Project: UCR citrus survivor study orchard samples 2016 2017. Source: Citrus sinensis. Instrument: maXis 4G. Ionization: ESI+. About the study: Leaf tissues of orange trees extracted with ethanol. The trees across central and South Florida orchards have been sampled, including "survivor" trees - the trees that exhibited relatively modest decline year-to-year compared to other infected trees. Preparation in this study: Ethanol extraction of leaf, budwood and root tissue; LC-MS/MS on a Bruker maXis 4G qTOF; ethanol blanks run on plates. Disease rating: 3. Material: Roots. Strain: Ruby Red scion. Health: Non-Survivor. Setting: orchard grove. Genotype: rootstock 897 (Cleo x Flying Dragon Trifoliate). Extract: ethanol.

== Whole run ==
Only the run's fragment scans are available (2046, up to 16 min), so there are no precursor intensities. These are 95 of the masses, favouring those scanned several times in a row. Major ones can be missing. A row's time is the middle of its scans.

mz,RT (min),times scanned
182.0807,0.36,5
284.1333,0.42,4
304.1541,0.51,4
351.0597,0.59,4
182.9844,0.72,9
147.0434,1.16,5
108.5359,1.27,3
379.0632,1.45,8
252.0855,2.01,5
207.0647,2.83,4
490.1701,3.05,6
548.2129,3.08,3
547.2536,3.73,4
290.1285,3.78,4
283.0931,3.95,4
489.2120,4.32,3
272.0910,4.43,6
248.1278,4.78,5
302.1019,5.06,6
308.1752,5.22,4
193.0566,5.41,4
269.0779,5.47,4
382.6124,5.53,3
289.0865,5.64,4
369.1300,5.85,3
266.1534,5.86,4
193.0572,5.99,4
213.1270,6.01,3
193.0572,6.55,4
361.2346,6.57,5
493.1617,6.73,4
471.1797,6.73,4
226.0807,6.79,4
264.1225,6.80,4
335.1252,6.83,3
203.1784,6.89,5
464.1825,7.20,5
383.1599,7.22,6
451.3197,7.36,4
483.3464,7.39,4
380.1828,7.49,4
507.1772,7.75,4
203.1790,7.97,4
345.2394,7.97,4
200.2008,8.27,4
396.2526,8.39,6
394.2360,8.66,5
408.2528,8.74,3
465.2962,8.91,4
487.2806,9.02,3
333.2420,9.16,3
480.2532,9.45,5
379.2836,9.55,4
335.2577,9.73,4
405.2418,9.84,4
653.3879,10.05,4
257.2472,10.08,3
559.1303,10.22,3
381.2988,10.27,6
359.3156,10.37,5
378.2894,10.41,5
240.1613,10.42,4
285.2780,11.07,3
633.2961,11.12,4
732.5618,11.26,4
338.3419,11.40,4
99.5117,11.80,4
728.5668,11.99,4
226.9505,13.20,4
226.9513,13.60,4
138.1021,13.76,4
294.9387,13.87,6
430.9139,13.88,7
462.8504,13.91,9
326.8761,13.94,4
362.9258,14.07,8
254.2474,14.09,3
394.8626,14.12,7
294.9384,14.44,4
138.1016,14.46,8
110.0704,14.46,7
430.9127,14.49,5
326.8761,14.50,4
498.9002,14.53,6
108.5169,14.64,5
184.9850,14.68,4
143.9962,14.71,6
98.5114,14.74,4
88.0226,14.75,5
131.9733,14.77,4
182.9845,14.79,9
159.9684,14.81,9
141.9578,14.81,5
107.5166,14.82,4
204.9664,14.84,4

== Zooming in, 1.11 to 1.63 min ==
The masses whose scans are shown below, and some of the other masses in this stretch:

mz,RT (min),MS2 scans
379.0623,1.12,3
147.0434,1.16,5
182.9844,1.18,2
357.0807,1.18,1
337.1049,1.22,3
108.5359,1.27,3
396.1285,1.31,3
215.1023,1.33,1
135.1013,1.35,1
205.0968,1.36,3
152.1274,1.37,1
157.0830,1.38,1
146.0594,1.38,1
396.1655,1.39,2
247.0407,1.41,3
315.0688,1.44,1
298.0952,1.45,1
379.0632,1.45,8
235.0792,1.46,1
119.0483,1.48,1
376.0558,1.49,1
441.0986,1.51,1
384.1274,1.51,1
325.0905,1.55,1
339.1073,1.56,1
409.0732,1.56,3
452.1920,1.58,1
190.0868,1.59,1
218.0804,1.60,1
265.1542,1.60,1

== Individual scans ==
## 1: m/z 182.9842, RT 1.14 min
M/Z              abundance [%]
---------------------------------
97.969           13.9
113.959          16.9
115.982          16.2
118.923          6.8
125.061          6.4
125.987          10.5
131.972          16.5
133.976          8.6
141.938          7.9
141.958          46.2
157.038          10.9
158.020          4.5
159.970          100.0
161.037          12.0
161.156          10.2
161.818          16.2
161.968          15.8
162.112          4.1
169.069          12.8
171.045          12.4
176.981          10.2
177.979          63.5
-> Likely inorganic or metal-containing ion.

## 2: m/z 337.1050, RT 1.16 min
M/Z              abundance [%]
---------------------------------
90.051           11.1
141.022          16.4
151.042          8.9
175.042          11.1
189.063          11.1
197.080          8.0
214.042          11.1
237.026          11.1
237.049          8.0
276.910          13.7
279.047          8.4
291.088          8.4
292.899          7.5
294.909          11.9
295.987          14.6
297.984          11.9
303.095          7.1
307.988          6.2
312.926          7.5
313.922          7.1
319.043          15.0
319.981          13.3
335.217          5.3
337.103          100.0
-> Tentative composition C18H18NaO5+. A better scan would help confirm this. Much of the strong signal is not assigned to this ion.

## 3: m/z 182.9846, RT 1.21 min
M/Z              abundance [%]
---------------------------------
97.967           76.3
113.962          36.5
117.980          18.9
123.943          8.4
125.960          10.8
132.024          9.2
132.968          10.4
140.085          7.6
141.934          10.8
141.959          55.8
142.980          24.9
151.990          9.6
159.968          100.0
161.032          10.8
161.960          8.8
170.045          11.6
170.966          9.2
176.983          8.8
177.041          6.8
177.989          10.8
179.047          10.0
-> Likely inorganic or metal-containing ion. A better scan would help confirm this.

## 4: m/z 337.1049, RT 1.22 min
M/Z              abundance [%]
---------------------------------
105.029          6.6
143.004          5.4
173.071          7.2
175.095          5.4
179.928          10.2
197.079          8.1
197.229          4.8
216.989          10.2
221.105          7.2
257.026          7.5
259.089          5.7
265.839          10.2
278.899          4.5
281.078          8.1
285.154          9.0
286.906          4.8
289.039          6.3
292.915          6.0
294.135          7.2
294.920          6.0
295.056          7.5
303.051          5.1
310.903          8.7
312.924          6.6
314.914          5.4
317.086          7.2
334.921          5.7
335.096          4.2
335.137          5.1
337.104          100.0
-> Tentative composition C18H18NaO5+. This ion alone may not settle the call.

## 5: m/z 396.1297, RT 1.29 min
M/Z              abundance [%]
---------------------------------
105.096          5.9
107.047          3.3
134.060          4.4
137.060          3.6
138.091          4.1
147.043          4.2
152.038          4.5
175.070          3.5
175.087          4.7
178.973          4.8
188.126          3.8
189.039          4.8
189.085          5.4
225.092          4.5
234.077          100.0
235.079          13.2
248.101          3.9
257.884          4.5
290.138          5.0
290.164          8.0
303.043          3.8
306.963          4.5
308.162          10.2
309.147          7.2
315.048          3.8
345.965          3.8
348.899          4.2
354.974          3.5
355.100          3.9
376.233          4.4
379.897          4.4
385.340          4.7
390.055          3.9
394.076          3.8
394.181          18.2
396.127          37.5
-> Likely formula C18H21NO9 ([M+H]+, ion C18H22NO9+). A better scan would help confirm this.
Fragment ions:
  134.060 = C8H8NO+
  138.091 = C8H12NO+
  147.043 = C9H7O2+
  189.039 = C7H9O6+
  225.092 = C15H13O2+
  234.077 = C12H12NO4+
  290.138 = C16H20NO4+
  396.127 = C18H22NO9+ precursor

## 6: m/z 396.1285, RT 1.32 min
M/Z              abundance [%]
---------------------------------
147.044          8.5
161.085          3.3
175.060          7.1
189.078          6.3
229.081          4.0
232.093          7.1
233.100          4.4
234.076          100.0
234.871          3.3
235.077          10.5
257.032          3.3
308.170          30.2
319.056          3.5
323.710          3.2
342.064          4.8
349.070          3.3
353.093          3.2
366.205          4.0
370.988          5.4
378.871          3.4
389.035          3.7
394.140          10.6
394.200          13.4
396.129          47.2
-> Likely formula C18H21NO9 ([M+H]+, ion C18H22NO9+). A better scan would help confirm this.
Fragment ions:
  147.044 = C9H7O2+
  175.060 = C7H11O5+
  233.100 = C10H17O6+
  234.076 = C12H12NO4+
  396.129 = C18H22NO9+ precursor

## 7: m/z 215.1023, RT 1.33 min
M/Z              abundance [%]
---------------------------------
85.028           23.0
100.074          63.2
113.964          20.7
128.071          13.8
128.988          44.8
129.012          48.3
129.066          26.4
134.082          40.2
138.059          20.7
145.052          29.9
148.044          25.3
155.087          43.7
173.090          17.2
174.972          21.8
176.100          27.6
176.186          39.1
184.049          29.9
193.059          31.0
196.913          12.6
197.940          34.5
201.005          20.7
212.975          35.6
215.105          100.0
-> Losses from the precursor: C2H2O to 173.090. Fragments with one fitting formula: 85.028 C4H5O2+.

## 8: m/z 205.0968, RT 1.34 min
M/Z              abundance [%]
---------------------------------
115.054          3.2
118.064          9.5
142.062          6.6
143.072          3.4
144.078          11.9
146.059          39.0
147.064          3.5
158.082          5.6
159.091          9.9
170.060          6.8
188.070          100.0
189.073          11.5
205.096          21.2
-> C11H12N2O2, seen as [M+H]+. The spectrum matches Tryptophan, NC(Cc1c[nH]c2ccccc12)C(=O)O (MSI level 2). The spectrum does not separate it from O=C(O)CNCc1c[nH]c2ccccc12.
Fragment ions:
  115.054 = C9H7+ (C2H6N2O2 lost)
  118.064 = C8H8N+ (C3H5NO2 lost)
  146.059 = C9H8NO+ (C2H5NO lost)
  159.091 = C10H11N2+ (CH2O2 lost)
  170.060 = C11H8NO+ (H2O + NH3 lost)
  188.070 = C11H10NO2+ (NH3 lost)
  205.096 = C11H13N2O2+ precursor

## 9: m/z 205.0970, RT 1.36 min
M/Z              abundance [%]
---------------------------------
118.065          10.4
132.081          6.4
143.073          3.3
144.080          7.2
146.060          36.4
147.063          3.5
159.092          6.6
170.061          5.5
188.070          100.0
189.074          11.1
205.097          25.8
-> Level 2: Tryptophan | C11H12N2O2 | [M+H]+ | NC(Cc1c[nH]c2ccccc12)C(=O)O Could also be O=C(O)CNCc1c[nH]c2ccccc12.
Fragment ions:
  118.065 = C8H8N+ (C3H5NO2 lost)
  132.081 = C9H10N+ (C2H3NO2 lost)
  144.080 = C10H10N+ (CH3NO2 lost)
  146.060 = C9H8NO+ (C2H5NO lost)
  159.092 = C10H11N2+ (CH2O2 lost)
  170.061 = C11H8NO+ (H2O + NH3 lost)
  188.070 = C11H10NO2+ (NH3 lost)
  205.097 = C11H13N2O2+ precursor

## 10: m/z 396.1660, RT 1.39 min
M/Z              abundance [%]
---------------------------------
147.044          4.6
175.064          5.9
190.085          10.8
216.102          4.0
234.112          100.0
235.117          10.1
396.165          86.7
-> Likely formula C19H25NO8 ([M+H]+, ion C19H26NO8+).
Fragment ions:
  147.044 = C9H7O2+
  190.085 = C11H12NO2+
  234.112 = C13H16NO3+
  396.165 = C19H26NO8+ precursor
Structure candidates for C19H25NO8 [M+H]+, most likely first:
  12% CC(O)Cc1cc(=O)c2cc(OC3OC(CO)C(O)C(O)C3O)ccc2n1C (in silico)
  88% none of these

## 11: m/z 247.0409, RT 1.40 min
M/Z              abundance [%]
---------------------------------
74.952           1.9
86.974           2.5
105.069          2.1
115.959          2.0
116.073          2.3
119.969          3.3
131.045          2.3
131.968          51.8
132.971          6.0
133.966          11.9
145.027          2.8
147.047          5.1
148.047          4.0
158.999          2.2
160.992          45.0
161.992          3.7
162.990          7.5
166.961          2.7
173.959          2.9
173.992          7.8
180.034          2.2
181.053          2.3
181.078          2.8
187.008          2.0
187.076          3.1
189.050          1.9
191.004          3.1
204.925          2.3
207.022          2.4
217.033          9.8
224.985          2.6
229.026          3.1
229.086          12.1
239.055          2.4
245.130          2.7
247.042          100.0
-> Tentative composition C8H12ClN4OS+.

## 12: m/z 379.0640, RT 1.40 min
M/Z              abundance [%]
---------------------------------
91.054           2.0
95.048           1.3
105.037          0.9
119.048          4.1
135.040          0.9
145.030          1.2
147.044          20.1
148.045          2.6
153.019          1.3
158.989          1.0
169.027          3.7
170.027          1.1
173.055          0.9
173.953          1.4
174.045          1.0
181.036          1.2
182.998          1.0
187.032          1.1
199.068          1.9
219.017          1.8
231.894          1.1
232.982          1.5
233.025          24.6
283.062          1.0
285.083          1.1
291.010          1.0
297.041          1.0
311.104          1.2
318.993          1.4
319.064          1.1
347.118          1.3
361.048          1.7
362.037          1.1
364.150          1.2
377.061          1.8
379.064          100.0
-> Likely formula C15H16O10 ([M+Na]+, ion C15H16NaO10+). A better scan would help confirm this.
Fragment ions:
  91.054 = C7H7+
  147.044 = C9H7O2+
  153.019 = C7H5O4+
  158.989 = C3H4NaO6+
  233.025 = C6H10NaO8+
Structure candidates for C15H16O10 [M+Na]+, most likely first:
  16% Coumaroyl + C6H9O8, O=C(C=Cc1ccc(O)cc1)OC(C(=O)O)C(O)C(O)C(O)C(=O)O
  84% none of these

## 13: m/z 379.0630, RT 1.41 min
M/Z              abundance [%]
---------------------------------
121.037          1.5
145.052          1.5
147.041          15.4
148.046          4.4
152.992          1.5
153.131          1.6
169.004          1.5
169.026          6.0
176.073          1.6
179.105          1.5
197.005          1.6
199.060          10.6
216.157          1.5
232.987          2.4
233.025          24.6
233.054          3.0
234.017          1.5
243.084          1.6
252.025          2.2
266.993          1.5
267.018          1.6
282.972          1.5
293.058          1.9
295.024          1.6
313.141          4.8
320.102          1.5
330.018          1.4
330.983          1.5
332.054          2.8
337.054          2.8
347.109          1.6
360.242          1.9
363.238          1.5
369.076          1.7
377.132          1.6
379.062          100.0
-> Tentative composition C15H16NaO10+.
Fragment ions:
  147.041 = C7H8NaO2+
  197.005 = C6H6NaO6+
  199.060 = C9H11O5+
  232.987 = C5H6NaO9+
  233.025 = C6H10NaO8+
  379.062 = C15H16NaO10+ precursor
Structure candidates for C15H16O10 [M+Na]+, most likely first:
  21% Coumaroyl + C6H9O8, O=C(C=Cc1ccc(O)cc1)OC(C(=O)O)C(O)C(O)C(O)C(=O)O
  79% none of these

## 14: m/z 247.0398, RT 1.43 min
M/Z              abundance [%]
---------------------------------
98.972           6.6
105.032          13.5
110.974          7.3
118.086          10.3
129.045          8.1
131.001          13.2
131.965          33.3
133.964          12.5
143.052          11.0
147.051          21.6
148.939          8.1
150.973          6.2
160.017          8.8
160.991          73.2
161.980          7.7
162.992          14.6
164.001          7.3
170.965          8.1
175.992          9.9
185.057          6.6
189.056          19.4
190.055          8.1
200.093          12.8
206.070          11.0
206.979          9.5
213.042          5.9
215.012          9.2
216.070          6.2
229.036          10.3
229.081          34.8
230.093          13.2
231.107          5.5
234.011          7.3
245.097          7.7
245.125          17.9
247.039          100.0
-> Tentative composition C8H12ClN4OS+. A better scan would help confirm this. Much of the strong signal is not assigned to this ion.

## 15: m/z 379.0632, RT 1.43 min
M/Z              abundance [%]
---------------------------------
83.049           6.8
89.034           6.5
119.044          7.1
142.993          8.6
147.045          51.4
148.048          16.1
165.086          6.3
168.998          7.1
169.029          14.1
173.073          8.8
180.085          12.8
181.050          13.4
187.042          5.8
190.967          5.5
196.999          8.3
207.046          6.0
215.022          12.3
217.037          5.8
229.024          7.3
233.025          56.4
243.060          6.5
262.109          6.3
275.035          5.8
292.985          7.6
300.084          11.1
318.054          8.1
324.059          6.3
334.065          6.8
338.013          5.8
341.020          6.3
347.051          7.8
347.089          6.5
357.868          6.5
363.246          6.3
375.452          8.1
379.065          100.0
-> Likely formula C15H16O10 ([M+Na]+, ion C15H16NaO10+). A better scan would help confirm this.
Fragment ions:
  83.049 = C5H7O+
  147.045 = C9H7O2+
  181.050 = C9H9O4+
  233.025 = C6H10NaO8+
  243.060 = C12H12NaO4+
  275.035 = C8H12NaO9+
  379.065 = C15H16NaO10+ precursor
Structure candidates for C15H16O10 [M+Na]+, most likely first:
  22% Coumaroyl + C6H9O8, O=C(C=Cc1ccc(O)cc1)OC(C(=O)O)C(O)C(O)C(O)C(=O)O
  78% none of these

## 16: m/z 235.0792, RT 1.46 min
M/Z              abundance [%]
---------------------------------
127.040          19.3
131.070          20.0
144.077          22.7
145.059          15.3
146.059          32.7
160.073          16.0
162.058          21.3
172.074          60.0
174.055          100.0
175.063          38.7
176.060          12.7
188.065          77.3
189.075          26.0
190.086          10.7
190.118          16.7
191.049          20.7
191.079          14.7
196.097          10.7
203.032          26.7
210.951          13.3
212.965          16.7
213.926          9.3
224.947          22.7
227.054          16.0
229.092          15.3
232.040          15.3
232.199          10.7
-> Tentative composition C12H12NO4+. What was isolated is the M+1 isotope of that ion.

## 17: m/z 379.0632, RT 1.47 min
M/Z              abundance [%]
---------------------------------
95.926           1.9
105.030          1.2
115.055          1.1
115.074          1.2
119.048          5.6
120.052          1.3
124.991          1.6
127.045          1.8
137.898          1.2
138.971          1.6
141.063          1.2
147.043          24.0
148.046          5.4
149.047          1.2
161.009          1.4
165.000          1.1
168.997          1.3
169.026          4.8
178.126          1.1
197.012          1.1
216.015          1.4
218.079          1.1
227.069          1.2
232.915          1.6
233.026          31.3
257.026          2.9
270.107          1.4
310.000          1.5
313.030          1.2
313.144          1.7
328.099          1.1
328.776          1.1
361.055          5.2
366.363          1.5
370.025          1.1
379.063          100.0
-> Tentative composition C15H16NaO10+.
Fragment ions:
  119.048 = C8H7O+
  147.043 = C9H7O2+
  169.026 = C9H6NaO2+
  233.026 = C6H10NaO8+
  257.026 = C8H10NaO8+
  379.063 = C15H16NaO10+ precursor

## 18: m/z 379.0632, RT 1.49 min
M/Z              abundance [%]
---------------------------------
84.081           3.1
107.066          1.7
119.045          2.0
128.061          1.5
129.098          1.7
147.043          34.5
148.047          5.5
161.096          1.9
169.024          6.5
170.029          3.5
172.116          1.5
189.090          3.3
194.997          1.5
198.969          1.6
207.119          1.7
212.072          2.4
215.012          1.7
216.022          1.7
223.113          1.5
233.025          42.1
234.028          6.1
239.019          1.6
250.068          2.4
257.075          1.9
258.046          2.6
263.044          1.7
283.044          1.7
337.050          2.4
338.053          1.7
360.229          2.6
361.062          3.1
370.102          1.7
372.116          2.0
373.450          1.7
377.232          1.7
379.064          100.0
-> Tentative composition C15H16NaO10+.
Fragment ions:
  119.045 = C6H8NaO+
  147.043 = C9H7O2+
  161.096 = C11H13O+
  169.024 = C9H6NaO2+
  189.090 = C12H13O2+
  233.025 = C6H10NaO8+
  257.075 = C13H14NaO4+
  337.050 = C13H14NaO9+ (C2H2O lost)
  379.064 = C15H16NaO10+ precursor
Structure candidates for C15H16O10 [M+Na]+, most likely first:
  15% Coumaroyl + C6H9O8, O=C(C=Cc1ccc(O)cc1)OC(C(=O)O)C(O)C(O)C(O)C(=O)O
  85% none of these

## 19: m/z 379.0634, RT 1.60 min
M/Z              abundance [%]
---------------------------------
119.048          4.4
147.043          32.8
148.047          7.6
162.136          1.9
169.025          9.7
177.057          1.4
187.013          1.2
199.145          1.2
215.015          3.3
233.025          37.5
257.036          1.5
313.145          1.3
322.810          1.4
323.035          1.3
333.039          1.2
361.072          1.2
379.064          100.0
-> Tentatively Coumaroyl + C6H9O8, O=C(C=Cc1ccc(O)cc1)OC(C(=O)O)C(O)C(O)C(O)C(=O)O (C15H16O10, [M+Na]+).
Fragment ions:
  119.048 = C8H7O+
  147.043 = C9H7O2+
  169.025 = C9H6NaO2+
  215.015 = C6H8NaO7+
  233.025 = C6H10NaO8+
  379.064 = C15H16NaO10+ precursor
Structure candidates for C15H16O10 [M+Na]+, most likely first:
  64% Coumaroyl + C6H9O8, O=C(C=Cc1ccc(O)cc1)OC(C(=O)O)C(O)C(O)C(O)C(=O)O
  36% none of these

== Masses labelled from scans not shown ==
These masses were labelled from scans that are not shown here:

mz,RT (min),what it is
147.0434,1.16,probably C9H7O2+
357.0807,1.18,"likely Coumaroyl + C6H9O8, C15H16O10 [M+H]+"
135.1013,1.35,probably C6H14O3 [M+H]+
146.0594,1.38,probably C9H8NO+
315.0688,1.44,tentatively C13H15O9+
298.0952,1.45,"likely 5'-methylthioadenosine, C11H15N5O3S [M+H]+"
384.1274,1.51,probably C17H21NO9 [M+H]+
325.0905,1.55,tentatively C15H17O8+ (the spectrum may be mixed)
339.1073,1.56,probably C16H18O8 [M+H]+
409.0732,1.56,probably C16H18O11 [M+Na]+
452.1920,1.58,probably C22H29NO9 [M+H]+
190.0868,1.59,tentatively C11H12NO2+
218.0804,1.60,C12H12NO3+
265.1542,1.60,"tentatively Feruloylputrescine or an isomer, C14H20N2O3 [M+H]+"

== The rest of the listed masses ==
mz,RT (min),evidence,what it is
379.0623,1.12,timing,probably [M+Na]+ of the molecule that gives 357.0807 (likely Coumaroyl + C6H9O8)
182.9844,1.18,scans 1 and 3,probably an inorganic or metal-containing ion
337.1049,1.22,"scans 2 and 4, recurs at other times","tentatively C18H18NaO5+ (the spectrum may be mixed) (perhaps background, or a peak's tail)"
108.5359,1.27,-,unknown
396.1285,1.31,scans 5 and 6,probably C18H21NO9 [M+H]+
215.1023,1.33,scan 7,unknown
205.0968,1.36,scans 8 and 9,"putatively Tryptophan or an isomer, C11H12N2O2 [M+H]+"
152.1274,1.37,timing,probably [M+NH4]+ of the molecule that gives 135.1013 (C6H14O3)
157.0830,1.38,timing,probably [M+Na]+ of the molecule that gives 135.1013 (C6H14O3)
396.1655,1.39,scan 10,probably C19H25NO8 [M+H]+
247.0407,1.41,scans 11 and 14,tentatively C8H12ClN4OS+
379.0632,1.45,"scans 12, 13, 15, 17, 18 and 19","tentatively Coumaroyl + C6H9O8, C15H16O10 [M+Na]+"
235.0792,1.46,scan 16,perhaps an isotope peak of C12H12NO4+
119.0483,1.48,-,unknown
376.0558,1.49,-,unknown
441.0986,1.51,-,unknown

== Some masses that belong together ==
- At 1.18 min, 2 masses probably come from one molecule, likely Coumaroyl + C6H9O8 (C15H16O10): 357.0807 [M+H]+ and 379.0623 [M+Na]+.
- At 1.35 min, 3 masses probably come from one molecule, C6H14O3: 135.1013 [M+H]+, 157.0830 [M+Na]+ and 152.1274 [M+NH4]+.